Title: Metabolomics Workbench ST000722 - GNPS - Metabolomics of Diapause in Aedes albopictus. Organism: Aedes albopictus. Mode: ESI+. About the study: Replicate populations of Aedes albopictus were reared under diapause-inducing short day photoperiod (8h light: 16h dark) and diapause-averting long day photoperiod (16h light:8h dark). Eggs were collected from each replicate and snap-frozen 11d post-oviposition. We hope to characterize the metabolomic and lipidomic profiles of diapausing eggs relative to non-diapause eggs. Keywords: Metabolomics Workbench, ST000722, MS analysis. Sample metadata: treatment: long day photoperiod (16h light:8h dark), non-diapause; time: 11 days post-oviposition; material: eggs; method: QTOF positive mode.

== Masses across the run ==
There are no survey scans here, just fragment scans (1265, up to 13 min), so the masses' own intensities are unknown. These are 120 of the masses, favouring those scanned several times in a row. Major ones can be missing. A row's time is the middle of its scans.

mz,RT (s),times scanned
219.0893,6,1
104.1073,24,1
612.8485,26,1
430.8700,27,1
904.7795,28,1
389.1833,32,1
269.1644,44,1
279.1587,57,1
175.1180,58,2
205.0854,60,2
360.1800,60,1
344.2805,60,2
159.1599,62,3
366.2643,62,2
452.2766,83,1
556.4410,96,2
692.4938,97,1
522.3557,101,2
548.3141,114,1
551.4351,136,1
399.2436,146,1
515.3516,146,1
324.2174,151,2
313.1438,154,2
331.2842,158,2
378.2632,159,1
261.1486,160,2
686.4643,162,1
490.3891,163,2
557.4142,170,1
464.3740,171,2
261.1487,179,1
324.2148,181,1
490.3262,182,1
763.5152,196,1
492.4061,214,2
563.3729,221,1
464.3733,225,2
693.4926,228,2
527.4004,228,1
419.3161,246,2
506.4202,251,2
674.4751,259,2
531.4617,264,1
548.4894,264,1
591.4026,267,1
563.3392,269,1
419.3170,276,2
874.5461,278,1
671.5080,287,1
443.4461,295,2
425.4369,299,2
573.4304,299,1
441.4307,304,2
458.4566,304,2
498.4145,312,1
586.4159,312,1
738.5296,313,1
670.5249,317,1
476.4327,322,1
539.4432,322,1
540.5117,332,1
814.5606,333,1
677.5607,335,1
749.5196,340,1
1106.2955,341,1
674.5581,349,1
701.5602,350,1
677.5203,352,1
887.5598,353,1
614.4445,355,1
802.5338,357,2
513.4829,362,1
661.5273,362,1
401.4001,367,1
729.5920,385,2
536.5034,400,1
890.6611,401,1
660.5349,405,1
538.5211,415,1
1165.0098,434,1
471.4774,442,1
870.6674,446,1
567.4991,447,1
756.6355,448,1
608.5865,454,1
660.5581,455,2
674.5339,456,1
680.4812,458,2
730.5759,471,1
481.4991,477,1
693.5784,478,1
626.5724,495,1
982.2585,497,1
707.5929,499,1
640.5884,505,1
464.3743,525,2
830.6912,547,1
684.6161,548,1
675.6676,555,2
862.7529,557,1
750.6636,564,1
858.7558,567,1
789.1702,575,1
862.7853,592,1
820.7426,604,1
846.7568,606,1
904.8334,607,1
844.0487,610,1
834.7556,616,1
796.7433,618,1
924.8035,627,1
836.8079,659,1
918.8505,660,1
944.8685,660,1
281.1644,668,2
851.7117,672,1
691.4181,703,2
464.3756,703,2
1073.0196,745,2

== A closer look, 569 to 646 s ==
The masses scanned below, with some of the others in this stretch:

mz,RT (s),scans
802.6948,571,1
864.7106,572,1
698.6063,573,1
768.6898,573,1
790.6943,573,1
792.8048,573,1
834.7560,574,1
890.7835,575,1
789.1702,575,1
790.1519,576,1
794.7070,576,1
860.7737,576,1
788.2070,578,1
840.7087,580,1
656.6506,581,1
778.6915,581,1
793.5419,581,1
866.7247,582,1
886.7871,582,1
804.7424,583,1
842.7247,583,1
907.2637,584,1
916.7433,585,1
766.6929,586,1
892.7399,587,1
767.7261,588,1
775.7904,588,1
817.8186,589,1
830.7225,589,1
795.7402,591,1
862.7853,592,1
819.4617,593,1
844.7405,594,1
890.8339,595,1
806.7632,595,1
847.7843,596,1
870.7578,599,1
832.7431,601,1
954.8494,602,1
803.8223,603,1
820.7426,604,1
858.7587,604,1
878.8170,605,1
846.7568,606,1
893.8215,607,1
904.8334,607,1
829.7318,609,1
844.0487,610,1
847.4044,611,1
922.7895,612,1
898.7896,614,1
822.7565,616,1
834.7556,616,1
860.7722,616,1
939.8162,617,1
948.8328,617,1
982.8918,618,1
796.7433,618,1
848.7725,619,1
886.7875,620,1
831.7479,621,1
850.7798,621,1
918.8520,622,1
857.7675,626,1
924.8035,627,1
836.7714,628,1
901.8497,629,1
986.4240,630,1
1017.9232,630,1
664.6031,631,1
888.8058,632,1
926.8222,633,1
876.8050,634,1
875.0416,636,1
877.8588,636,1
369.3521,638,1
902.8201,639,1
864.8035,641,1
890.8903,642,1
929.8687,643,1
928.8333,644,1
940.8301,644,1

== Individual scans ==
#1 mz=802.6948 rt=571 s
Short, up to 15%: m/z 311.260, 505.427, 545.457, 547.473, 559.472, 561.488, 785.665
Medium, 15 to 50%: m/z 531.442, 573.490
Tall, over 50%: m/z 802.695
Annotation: triacylglycerol; TG 47:4; C50H88O6; [M+NH4]+.

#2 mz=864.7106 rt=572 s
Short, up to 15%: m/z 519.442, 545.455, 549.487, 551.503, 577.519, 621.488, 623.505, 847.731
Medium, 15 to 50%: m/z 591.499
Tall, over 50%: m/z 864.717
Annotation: Assigned product ions: 591.499 C37H67O5+, 519.442 C33H59O4+. Level 3: TG 52:8 | C55H90O6 | [M+NH4]+.

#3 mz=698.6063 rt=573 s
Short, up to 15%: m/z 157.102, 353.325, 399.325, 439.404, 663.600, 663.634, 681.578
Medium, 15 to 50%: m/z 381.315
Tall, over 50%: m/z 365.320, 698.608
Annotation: Fragment formulas: 681.578 C45H77O4+, 399.325 C27H43O2+, 381.315 C27H41O+, 365.320 C27H41+. Likely formula C45H76O4 ([M+NH4]+, ion C45H80NO4+). (p = 0.74). Likely class: Steroids and steroid derivatives.
Structure candidates for C45H76O4 [M+NH4]+, most likely first:
- CCCCCCCCC=CCCCCCCCC(=O)OC1CCC2(C)C3CCC4(C)C(C(C)CCCC(C)C)CCC4C34C=CC2(C1)OO4 (in silico) 14%
- CCCCCC=CCC=CCCCCCCCC(=O)OC1CCC2(C)C(=CC(OO)C3C2CCC2(C)C(C(C)CCCC(C)C)CCC32)C1 6%
- not listed 80%

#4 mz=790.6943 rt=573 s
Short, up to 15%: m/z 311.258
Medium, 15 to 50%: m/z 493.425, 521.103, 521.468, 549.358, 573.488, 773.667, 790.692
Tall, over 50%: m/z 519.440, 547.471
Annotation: Assigned product ions: 773.667 C49H89O6+, 547.471 C35H63O4+, 519.440 C33H59O4+. triacylglycerol; TG 46:3; C49H88O6; [M+NH4]+. Only the total of carbons and double bonds is known.

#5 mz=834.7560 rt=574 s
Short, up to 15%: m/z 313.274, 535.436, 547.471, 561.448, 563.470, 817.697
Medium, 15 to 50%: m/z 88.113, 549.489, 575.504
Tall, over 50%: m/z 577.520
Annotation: Peaks explained: 577.520 C37H69O4+, 575.504 C37H67O4+. The ion is C52H100NO6+. (p = 0.99) Likely class: Glycerolipids.

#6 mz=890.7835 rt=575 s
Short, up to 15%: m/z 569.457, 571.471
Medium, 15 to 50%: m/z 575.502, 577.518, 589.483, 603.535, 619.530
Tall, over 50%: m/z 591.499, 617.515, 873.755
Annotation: Losses from the precursor: NH3 to 873.755. Fragment formulas: 873.755 C55H101O7+, 591.499 C37H67O5+. Tentative composition C55H104NO7+.

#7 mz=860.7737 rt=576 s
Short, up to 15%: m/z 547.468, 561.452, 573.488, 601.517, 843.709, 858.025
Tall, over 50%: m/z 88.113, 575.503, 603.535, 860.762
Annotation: Fragment formulas: 603.535 C39H71O4+, 575.503 C37H67O4+. The ion is C54H102NO6+. (p = 0.97) Likely class: Glycerolipids.

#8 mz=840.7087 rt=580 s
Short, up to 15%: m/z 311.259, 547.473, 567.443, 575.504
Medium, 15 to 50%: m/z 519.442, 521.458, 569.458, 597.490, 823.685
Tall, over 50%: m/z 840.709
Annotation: Peaks explained: 823.685 C53H91O6+, 597.490 C39H65O4+, 569.458 C37H61O4+, 521.458 C33H61O4+, 519.442 C33H59O4+, 311.259 C19H35O3+. triacylglycerol; TG 50:6; C53H90O6; [M+NH4]+. Only the total of carbons and double bonds is known.

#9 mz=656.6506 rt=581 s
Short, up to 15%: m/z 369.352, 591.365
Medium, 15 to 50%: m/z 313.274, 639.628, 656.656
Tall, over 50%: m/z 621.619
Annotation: Assigned ions: 639.628 C41H83O4+, 621.619 C41H81O3+, 313.274 C19H37O3+. Tentative composition C41H86NO4+.

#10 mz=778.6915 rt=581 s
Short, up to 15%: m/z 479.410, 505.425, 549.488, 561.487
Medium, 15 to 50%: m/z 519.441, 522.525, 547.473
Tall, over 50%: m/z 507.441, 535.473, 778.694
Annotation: Peaks explained: 547.473 C35H63O4+, 535.473 C34H63O4+, 507.441 C32H59O4+. The ion is C48H92NO6+. (p = 0.96) Likely class: Glycerolipids.

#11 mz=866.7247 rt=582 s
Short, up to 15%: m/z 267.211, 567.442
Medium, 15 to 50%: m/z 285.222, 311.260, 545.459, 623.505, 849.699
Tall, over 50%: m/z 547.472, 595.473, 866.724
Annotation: Assigned product ions: 849.699 C55H93O6+, 595.473 C39H63O4+, 547.472 C35H63O4+. The ion is C55H96NO6+. (p = 0.99) Likely class: Glycerolipids.

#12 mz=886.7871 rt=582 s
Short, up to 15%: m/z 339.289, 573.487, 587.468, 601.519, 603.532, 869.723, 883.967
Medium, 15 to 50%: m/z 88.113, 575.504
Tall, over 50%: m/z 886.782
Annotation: Peaks explained: 603.532 C39H71O4+, 601.519 C39H69O4+, 575.504 C37H67O4+. The ion is C56H104NO6+. (p = 0.96) Likely class: Glycerolipids.

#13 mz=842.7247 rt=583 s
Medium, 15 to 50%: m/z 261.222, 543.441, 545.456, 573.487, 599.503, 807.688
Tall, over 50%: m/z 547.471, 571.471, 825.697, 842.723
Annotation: Assigned ions: 571.471 C37H63O4+, 547.471 C35H63O4+. Lipid: TG 50:5 (C53H92O6, [M+NH4]+). Sum composition; the individual chains are not resolved.

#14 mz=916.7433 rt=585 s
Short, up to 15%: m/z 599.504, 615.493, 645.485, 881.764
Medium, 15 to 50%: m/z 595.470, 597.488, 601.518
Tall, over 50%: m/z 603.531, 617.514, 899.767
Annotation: Peaks explained: 617.514 C39H69O5+, 603.531 C39H71O4+, 597.488 C39H65O4+. triacylglycerol; TG 56:10; C59H94O6; [M+NH4]+. Only the total of carbons and double bonds is known.

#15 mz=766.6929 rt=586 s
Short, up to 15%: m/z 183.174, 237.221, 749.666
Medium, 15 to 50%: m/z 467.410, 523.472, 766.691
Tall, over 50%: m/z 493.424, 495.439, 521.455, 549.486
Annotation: Fragments: 549.486 C35H65O4+, 523.472 C33H63O4+, 521.455 C33H61O4+, 495.439 C31H59O4+, 493.424 C31H57O4+, 467.410 C29H55O4+. Level 3: TG 44:1 | C47H88O6 | [M+NH4]+. Sum composition; the individual chains are not resolved.

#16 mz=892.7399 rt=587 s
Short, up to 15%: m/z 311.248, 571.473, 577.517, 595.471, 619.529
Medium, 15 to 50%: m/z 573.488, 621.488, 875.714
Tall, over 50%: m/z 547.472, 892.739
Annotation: Peaks explained: 621.488 C41H65O4+, 547.472 C35H63O4+. Level 3: TG 54:8 | C57H94O6 | [M+NH4]+. Sum composition; the individual chains are not resolved.

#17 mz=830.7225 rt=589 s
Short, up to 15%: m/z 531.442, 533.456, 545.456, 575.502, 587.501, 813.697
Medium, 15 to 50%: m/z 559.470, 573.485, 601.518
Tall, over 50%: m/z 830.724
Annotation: Peaks explained: 601.518 C39H69O4+, 587.501 C38H67O4+, 573.485 C37H65O4+, 559.470 C36H63O4+, 533.456 C34H61O4+, 531.442 C34H59O4+. [M+NH4]+ of TG 49:4, C52H92O6 (rule-based lipid annotation). Sum composition; the individual chains are not resolved.

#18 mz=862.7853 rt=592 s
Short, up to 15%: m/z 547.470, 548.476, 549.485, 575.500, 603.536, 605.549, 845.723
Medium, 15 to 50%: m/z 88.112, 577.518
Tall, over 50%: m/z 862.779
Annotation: Fragment formulas: 605.549 C39H73O4+, 577.518 C37H69O4+. The ion is C54H104NO6+. (p = 0.98) Likely class: Glycerolipids.

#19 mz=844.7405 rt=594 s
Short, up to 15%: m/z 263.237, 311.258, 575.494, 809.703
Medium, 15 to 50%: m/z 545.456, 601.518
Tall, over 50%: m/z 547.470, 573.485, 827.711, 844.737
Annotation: Peaks explained: 827.711 C53H95O6+, 809.703 C53H93O5+, 601.518 C39H69O4+, 573.485 C37H65O4+, 547.470 C35H63O4+, 545.456 C35H61O4+. [M+NH4]+ of TG 50:4, C53H94O6 (rule-based lipid annotation).

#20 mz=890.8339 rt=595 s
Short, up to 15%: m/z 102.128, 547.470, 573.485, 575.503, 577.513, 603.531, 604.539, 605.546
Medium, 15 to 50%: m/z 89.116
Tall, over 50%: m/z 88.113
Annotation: Low-mass fragments fit 102.128 C6H16N+, 88.113 C5H14N+. Formula: undetermined. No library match.

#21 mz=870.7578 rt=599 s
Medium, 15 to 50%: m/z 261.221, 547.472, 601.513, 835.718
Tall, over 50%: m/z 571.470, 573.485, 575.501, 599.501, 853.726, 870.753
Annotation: triacylglycerol; TG 52:5; C55H96O6; [M+NH4]+.

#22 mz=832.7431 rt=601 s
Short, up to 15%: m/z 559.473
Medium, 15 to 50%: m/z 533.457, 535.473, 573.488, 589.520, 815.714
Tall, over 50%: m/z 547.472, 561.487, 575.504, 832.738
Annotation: Fragments: 575.504 C37H67O4+, 561.487 C36H65O4+, 547.472 C35H63O4+. Lipid: TG 49:3 (C52H94O6, [M+NH4]+). Sum composition; the individual chains are not resolved.

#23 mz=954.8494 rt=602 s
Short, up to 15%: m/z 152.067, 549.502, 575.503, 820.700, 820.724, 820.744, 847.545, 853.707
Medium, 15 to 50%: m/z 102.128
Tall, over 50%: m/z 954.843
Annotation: Peaks explained: 575.503 C37H67O4+, 549.502 C39H65O+. Tentative composition C61H112NO6+. (p = 0.86) Likely class: Glycerolipids.

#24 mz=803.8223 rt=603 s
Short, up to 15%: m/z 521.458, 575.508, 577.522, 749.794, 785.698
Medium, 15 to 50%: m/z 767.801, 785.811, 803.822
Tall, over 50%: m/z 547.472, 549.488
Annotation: Losses from the precursor: H2O to 785.811, 2 H2O to 767.801. Formula: undetermined. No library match.

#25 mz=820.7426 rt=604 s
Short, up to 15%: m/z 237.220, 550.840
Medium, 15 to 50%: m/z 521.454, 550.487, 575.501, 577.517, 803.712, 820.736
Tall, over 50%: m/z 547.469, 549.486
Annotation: Peaks explained: 575.501 C37H67O4+, 549.486 C35H65O4+, 547.469 C35H63O4+, 521.454 C33H61O4+. triacylglycerol; TG 48:2; C51H94O6; [M+NH4]+.

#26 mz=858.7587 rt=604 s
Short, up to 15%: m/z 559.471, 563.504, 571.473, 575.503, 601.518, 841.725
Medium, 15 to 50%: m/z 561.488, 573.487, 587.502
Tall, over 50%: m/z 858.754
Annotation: Fragments: 587.502 C38H67O4+, 573.487 C37H65O4+, 561.488 C36H65O4+. Lipid: TG 51:4 (C54H96O6, [M+NH4]+). Sum composition; the individual chains are not resolved.

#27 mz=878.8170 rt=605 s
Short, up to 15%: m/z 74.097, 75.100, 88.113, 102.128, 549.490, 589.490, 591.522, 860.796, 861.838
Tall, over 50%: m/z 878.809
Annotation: Tentative composition C55H108NO6+. (p = 0.77) Likely class: Glycerolipids.

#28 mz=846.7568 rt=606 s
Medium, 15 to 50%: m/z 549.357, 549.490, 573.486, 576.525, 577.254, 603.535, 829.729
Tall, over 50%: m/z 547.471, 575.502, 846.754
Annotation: Fragment formulas: 829.729 C53H97O6+, 575.502 C37H67O4+, 573.486 C37H65O4+, 547.471 C35H63O4+. [M+NH4]+ of TG 50:3, C53H96O6 (rule-based lipid annotation). Sum composition; the individual chains are not resolved.

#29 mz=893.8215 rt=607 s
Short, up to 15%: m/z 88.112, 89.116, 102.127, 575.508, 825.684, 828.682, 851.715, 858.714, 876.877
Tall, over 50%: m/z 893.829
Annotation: Low-mass fragments fit 102.127 C6H16N+, 88.112 C5H14N+. Formula: undetermined. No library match.

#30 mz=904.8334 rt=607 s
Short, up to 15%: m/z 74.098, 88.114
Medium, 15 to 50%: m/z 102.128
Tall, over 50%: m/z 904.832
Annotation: Tentative composition C57H110NO6+. (p = 0.86)

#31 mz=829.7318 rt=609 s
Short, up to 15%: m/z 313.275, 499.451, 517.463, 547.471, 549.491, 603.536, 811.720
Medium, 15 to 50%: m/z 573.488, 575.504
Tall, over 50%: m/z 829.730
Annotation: Appears at about the same time as scan 28, and together they fit one molecule, C53H96O6, as [M+NH4]+ there and [M+H]+ here. The ion is then C53H97O6+.

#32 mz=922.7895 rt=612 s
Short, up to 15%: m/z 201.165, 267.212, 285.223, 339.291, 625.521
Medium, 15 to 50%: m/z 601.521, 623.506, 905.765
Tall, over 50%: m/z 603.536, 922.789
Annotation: Assigned product ions: 905.765 C59H101O6+, 623.506 C41H67O4+, 603.536 C39H71O4+. The ion is C59H104NO6+. (p = 1.00) Likely class: Glycerolipids.

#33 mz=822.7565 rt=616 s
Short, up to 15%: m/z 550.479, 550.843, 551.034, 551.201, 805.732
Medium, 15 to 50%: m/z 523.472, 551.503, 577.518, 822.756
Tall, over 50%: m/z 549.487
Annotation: Assigned ions: 551.503 C35H67O4+, 549.487 C35H65O4+. Level 3: TG 48:1 | C51H96O6 | [M+NH4]+.

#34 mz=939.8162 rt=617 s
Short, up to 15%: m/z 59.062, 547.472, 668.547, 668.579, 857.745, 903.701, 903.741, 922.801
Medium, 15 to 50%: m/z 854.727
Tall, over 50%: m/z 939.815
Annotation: The ion is C59H107N2O6+. This ion alone may not settle the call. (p = 0.97)

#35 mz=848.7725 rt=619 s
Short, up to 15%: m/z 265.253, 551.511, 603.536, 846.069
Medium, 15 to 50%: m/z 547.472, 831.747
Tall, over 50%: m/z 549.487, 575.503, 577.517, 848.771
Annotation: Fragments: 577.517 C37H69O4+, 575.503 C37H67O4+, 549.487 C35H65O4+. [M+NH4]+ of TG 50:2, C53H98O6 (rule-based lipid annotation).

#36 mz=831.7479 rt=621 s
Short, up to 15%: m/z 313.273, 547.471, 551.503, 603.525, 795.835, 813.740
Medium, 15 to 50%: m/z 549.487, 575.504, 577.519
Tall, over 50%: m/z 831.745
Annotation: Elutes with scan 35, and together they fit one molecule, C53H98O6, as [M+NH4]+ there and [M+H]+ here. That would make the ion C53H99O6+.

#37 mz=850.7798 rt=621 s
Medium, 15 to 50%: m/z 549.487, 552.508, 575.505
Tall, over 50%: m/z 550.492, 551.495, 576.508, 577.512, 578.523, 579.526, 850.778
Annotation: The ion is C53H102NO6+. (p = 0.97) Likely class: Glycerolipids. What was isolated is the M+2 isotope of that ion.

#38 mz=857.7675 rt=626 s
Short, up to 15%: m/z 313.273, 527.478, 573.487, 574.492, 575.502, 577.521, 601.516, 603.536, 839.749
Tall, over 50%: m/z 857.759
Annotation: Losses from the precursor: H2O to 839.749. Fragment formulas: 839.749 C55H99O5+, 603.536 C39H71O4+, 601.516 C39H69O4+, 577.521 C37H69O4+, 575.502 C37H67O4+, 573.487 C37H65O4+. Tentative composition C55H101O6+.

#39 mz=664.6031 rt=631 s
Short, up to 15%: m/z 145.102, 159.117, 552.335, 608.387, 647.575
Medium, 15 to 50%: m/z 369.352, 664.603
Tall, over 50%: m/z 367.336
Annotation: Fragment formulas: 369.352 C27H45+, 367.336 C27H43+. Likely formula C45H74O2 ([M+NH4]+, ion C45H78NO2+). (p = 0.96) Likely class: Steroids and steroid derivatives.

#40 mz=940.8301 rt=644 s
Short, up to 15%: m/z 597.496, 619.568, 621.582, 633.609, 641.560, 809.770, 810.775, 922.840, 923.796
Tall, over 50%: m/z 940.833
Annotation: Losses from the precursor: NH3 to 923.796. Peaks explained: 809.770 C55H101O3+, 621.582 C40H77O4+. Tentative composition C60H110NO6+. (p = 0.76) Likely class: Glycerolipids.

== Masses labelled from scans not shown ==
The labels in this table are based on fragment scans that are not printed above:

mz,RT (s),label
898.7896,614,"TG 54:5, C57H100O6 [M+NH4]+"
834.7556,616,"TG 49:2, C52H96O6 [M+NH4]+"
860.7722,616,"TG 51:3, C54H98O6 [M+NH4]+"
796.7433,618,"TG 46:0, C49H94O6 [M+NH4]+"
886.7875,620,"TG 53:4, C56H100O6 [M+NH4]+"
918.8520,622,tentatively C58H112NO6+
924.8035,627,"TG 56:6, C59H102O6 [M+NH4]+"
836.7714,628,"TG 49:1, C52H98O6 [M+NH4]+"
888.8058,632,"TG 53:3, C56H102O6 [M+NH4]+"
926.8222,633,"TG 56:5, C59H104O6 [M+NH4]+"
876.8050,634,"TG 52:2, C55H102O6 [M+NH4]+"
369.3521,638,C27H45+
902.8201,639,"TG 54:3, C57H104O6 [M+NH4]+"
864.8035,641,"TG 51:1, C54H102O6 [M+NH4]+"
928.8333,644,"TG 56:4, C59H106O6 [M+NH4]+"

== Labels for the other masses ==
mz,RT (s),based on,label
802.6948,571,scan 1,"TG 47:4, C50H88O6 [M+NH4]+"
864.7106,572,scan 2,"TG 52:8, C55H90O6 [M+NH4]+"
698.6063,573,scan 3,probably C45H76O4 [M+NH4]+
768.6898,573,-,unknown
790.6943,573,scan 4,"TG 46:3, C49H88O6 [M+NH4]+"
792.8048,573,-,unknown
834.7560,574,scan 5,C52H100NO6+
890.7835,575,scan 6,tentatively C55H104NO7+
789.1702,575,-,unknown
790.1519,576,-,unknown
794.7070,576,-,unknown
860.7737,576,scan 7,C54H102NO6+
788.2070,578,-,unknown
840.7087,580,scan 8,"TG 50:6, C53H90O6 [M+NH4]+"
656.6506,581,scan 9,tentatively C41H86NO4+
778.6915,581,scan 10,C48H92NO6+
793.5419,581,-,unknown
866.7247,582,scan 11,C55H96NO6+
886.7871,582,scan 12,C56H104NO6+
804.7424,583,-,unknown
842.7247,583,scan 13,"TG 50:5, C53H92O6 [M+NH4]+"
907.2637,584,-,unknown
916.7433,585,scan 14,"TG 56:10, C59H94O6 [M+NH4]+"
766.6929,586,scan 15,"TG 44:1, C47H88O6 [M+NH4]+"
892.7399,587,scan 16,"TG 54:8, C57H94O6 [M+NH4]+"
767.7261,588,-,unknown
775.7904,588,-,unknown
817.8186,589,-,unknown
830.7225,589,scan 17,"TG 49:4, C52H92O6 [M+NH4]+"
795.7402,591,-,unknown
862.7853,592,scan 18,C54H104NO6+
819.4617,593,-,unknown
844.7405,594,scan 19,"TG 50:4, C53H94O6 [M+NH4]+"
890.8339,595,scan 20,unknown
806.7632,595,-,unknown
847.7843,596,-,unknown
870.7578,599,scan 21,"TG 52:5, C55H96O6 [M+NH4]+"
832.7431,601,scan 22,"TG 49:3, C52H94O6 [M+NH4]+"
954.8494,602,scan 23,tentatively C61H112NO6+
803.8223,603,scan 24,unknown
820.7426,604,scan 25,"TG 48:2, C51H94O6 [M+NH4]+"
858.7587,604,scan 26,"TG 51:4, C54H96O6 [M+NH4]+"
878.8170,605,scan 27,tentatively C55H108NO6+
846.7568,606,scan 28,"TG 50:3, C53H96O6 [M+NH4]+"
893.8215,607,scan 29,unknown
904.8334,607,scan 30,tentatively C57H110NO6+
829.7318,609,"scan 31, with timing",probably [M+H]+ of the molecule that gives 846.7568 (TG 50:3)
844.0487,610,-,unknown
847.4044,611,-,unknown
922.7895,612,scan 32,C59H104NO6+
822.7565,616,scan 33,"TG 48:1, C51H96O6 [M+NH4]+"
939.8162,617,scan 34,probably C59H107N2O6+
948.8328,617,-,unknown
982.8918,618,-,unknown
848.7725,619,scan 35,"TG 50:2, C53H98O6 [M+NH4]+"
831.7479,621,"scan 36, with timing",probably [M+H]+ of the molecule that gives 848.7725 (TG 50:2)
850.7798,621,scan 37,perhaps an isotope peak of C53H102NO6+
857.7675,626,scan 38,tentatively C55H101O6+
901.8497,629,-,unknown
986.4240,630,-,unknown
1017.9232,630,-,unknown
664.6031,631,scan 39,probably C45H74O2 [M+NH4]+
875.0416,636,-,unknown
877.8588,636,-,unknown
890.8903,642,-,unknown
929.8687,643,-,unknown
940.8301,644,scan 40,tentatively C60H110NO6+

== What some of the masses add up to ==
- At 606 s, 2 masses probably come from one molecule, TG 50:3 (C53H96O6): 846.7568 [M+NH4]+ and 829.7318 [M+H]+.
- At 619 s, 2 masses probably come from one molecule, TG 50:2 (C53H98O6): 848.7725 [M+NH4]+ and 831.7479 [M+H]+.